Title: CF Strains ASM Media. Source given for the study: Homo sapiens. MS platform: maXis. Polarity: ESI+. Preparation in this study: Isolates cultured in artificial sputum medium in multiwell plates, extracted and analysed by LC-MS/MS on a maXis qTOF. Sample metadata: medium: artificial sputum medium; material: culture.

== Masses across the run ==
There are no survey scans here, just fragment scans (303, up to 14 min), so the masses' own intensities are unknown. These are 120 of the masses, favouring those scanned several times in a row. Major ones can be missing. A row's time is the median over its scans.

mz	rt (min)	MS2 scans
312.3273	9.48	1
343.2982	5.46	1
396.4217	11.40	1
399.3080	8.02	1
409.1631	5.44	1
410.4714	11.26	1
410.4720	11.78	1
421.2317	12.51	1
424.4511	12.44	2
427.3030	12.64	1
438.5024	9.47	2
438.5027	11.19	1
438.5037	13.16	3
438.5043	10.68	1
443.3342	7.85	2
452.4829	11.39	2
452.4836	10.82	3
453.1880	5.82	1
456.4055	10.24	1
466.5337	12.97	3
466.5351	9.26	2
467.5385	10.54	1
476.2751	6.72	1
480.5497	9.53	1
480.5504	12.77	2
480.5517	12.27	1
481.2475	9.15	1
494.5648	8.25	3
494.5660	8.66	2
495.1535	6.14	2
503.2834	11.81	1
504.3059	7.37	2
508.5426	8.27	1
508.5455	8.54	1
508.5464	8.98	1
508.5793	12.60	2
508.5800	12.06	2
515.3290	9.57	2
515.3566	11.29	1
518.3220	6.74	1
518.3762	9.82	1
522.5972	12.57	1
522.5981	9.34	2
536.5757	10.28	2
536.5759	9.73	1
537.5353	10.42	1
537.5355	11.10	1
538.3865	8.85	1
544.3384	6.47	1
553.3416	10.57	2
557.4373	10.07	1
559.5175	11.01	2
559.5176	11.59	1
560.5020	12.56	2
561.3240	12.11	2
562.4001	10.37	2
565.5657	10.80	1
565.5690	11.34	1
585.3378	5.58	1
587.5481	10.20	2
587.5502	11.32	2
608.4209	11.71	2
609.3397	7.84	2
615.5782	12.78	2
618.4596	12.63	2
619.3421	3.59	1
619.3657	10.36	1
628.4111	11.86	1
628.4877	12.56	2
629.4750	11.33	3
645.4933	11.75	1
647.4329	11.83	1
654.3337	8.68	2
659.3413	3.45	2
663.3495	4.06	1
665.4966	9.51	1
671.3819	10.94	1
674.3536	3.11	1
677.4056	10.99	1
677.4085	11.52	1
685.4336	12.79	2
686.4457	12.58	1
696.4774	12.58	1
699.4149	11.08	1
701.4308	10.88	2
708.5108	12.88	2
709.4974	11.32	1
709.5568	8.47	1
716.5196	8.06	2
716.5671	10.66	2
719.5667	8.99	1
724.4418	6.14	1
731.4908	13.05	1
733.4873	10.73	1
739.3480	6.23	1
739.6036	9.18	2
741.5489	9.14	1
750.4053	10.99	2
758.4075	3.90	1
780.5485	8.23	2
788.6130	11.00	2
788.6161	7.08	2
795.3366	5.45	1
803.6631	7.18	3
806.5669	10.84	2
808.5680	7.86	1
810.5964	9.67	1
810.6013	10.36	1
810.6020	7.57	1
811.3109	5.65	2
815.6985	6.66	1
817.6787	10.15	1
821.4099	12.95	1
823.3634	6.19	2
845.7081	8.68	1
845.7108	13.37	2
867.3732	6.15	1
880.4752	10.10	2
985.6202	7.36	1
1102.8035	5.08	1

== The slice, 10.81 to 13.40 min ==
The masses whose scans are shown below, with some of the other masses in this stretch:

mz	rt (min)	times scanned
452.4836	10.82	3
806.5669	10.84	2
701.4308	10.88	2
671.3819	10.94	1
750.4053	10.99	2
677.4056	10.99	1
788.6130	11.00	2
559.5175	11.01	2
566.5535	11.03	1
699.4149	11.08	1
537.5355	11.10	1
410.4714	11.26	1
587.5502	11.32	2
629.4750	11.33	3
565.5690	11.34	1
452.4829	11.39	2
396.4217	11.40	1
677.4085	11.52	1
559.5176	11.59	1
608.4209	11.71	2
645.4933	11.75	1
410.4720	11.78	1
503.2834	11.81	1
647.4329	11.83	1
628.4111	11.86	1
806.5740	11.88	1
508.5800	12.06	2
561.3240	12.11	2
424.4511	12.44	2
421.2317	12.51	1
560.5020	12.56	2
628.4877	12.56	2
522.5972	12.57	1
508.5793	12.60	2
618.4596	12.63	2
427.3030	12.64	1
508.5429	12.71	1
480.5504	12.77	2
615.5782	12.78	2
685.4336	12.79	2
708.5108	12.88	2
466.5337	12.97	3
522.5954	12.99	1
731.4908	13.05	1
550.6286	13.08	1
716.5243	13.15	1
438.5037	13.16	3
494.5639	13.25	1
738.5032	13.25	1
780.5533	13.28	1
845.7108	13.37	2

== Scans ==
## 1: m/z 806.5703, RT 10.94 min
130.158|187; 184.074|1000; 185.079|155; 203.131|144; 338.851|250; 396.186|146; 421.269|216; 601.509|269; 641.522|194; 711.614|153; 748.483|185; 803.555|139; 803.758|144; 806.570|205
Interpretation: [M+H]+ of PC 38:6, C46H80NO8P (rule-based lipid annotation). Sum composition; the individual chains are not resolved.
Peaks: 130.158 C8H20N+; 184.074 C5H15NO4P+; 806.570 precursor

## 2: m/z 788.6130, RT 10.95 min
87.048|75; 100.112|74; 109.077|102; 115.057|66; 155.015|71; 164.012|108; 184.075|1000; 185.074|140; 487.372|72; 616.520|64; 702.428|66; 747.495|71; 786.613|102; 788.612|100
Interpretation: [M+H]+ of PC 36:1, C44H86NO8P (rule-based lipid annotation). Sum composition; the individual chains are not resolved.
Peaks: 100.112 C6H14N+; 788.612 precursor

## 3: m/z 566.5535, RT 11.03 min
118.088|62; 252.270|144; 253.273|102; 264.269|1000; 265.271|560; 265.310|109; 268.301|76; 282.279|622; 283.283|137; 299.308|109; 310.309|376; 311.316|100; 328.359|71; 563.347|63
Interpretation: Lipid: Cer 18:1;O2/18:0 (C36H71NO3, [M+H]+). Double-bond positions are not determined.
Peaks: 118.088 C5H12NO2+; 252.270 C17H34N+; 264.269 C18H34N+; 268.301 C18H38N+; 282.279 C18H36NO+; 310.309 C20H40NO+; 328.359 C21H46NO+

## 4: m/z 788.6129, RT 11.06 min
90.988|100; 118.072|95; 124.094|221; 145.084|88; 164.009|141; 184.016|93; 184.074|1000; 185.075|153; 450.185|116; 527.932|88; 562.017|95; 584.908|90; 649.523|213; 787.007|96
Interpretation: Lipid: PC 36:1 (C44H86NO8P, [M+H]+). Sum composition; the individual chains are not resolved.
Peaks: 184.016 C7H7NO3P+

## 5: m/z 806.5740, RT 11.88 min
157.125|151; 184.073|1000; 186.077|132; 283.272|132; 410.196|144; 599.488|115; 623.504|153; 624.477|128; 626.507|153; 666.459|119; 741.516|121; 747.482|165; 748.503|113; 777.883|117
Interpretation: PC 38:6, C46H80NO8P, [M+H]+; phosphatidylcholine by its class-specific fragments.
Peaks: 184.073 C5H15NO4P+

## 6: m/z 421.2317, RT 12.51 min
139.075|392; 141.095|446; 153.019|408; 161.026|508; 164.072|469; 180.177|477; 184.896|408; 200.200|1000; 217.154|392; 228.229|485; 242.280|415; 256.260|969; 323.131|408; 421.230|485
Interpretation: Best ion formula, uncertain: C18H39NaO7P+. A better scan would help confirm this. Much of the strong signal is not assigned to this ion.

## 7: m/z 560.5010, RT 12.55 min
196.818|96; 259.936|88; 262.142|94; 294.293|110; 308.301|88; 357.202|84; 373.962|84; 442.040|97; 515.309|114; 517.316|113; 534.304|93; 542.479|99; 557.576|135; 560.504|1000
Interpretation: Ion formula C34H67NNaO3+; adduct and structure open. Another ion of the same compound would help confirm this.

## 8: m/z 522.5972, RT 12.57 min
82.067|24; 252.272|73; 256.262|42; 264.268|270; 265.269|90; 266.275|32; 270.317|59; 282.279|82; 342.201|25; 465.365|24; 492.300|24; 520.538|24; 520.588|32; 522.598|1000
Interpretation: Best ion formula, uncertain: C36H76N+.

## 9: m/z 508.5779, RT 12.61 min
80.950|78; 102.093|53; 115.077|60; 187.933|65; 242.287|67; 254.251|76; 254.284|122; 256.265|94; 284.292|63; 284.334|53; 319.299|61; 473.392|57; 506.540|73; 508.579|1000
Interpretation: Best ion formula, uncertain: C35H74N+. A better scan would help confirm this.

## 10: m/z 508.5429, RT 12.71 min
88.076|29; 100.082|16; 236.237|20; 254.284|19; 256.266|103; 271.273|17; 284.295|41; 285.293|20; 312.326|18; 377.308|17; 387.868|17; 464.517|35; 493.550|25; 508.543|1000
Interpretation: Best ion formula, uncertain: C34H70NO+. A better scan would help confirm this.

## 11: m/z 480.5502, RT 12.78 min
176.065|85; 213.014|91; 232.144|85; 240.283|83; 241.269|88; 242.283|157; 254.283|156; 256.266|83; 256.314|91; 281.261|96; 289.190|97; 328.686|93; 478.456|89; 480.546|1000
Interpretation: Best ion formula, uncertain: C33H70N+.

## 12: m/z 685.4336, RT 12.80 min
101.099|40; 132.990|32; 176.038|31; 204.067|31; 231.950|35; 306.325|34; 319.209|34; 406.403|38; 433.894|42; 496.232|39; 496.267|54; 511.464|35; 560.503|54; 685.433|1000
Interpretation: Ion formula C42H63NaO4P+; adduct and structure open. Another ion of the same compound would help confirm this.

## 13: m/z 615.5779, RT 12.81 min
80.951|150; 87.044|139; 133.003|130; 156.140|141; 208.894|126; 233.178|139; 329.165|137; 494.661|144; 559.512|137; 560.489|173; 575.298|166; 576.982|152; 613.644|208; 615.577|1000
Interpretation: Best ion formula, uncertain: C38H76N2NaO2+. Another ion of the same compound would help confirm this.

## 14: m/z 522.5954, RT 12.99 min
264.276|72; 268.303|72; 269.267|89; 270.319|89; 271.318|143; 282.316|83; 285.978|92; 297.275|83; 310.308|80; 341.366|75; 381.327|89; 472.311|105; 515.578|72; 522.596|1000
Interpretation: Best ion formula, uncertain: C36H76N+. A better scan would help confirm this.

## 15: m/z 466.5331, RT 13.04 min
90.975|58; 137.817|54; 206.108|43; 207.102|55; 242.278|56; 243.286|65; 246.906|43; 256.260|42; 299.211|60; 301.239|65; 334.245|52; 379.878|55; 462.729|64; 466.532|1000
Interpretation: Best ion formula, uncertain: C32H68N+. A better scan would help confirm this.

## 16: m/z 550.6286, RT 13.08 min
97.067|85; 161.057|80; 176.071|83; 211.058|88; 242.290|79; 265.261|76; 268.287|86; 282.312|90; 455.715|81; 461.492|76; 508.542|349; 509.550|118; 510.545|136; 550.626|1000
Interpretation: Best ion formula, uncertain: C38H80N+.

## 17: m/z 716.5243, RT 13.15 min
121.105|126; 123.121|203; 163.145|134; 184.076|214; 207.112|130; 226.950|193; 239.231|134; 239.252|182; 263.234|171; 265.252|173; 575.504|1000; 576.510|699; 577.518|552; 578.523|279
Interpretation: Ion formula C39H75NO8P+; adduct and structure open. Class: Glycerophospholipids.
Peaks: 184.076 C12H10NO+; 265.252 C18H33O+; 575.504 C37H67O4+ loss of C2H8NO4P; 576.510 C33H71NO4P+ loss of C6H4O4; 577.518 C37H69O4+ loss of C2H6NO4P

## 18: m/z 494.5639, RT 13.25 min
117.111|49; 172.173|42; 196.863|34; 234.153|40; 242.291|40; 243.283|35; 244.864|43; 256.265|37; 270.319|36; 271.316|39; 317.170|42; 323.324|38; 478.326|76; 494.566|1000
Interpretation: Best ion formula, uncertain: C34H72N+. A better scan would help confirm this.

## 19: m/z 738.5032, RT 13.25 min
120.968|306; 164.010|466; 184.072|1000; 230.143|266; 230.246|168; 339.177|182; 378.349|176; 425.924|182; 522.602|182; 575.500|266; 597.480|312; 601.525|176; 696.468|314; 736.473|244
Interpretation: Best ion formula, uncertain: C39H74NNaO8P+.
Peaks: 120.968 C2H2O4P+

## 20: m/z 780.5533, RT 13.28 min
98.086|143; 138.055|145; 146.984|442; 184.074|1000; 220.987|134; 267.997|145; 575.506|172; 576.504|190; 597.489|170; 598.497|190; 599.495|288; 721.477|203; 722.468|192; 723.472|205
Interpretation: Likely the lipid PC 36:5 (C44H78NO8P, [M+H]+).
Peaks: 138.055 C7H8NO2+; 146.984 C4H4O4P+; 184.074 C5H15NO4P+; 721.477 C41H70O8P+ loss of C3H9N

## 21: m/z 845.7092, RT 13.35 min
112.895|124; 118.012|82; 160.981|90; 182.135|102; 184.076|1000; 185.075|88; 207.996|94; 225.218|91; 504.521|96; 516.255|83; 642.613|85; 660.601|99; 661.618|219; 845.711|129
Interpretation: Tentatively the lipid PC O-40:2 (C48H94NO7P, [M+NH4]+).
Peaks: 184.076 C12H10NO+; 661.618 C43H81O4+; 845.711 precursor

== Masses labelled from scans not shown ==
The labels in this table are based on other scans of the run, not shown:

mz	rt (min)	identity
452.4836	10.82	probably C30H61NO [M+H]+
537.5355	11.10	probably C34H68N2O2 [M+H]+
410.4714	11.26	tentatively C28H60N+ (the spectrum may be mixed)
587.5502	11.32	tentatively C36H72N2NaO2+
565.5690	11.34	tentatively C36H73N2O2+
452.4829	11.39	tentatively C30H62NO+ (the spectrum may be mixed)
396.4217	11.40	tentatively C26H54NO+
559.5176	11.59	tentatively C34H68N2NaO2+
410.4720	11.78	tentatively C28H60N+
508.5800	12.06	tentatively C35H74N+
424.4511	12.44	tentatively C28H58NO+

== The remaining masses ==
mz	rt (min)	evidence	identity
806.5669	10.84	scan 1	PC 38:6, C46H80NO8P [M+H]+
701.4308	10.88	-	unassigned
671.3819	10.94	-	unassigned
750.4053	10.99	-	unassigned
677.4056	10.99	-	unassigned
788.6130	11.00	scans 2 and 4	PC 36:1, C44H86NO8P [M+H]+
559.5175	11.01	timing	probably [M+Na]+ of the molecule that gives 537.5355 (C34H68N2O2)
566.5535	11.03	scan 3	Cer 18:1;O2/18:0, C36H71NO3 [M+H]+
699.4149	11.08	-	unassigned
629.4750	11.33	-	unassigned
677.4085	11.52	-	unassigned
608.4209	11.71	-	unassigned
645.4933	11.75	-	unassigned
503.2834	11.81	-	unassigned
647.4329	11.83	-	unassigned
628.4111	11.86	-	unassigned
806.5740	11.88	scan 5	PC 38:6, C46H80NO8P [M+H]+
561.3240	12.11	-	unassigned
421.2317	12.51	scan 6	tentatively C18H39NaO7P+ (the spectrum may be mixed)
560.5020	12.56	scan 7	probably C34H67NNaO3+
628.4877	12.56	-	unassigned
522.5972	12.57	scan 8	tentatively C36H76N+
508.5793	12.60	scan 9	tentatively C35H74N+
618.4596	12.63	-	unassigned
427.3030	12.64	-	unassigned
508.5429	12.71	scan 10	tentatively C34H70NO+
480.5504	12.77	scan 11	tentatively C33H70N+
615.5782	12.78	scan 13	tentatively C38H76N2NaO2+
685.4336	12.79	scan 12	probably C42H63NaO4P+
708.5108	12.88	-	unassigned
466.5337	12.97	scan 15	tentatively C32H68N+
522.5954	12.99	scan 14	tentatively C36H76N+
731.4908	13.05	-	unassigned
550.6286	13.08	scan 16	tentatively C38H80N+
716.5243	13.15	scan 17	C39H75NO8P+
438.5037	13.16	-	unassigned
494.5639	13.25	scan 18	tentatively C34H72N+
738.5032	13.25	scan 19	tentatively C39H74NNaO8P+
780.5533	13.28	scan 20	likely PC 36:5, C44H78NO8P [M+H]+
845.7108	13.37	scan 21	tentatively PC O-40:2, C48H94NO7P [M+NH4]+

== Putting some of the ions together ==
- At 11.10 min, 2 masses probably come from one molecule, C34H68N2O2: 537.5355 [M+H]+ and 559.5175 [M+Na]+.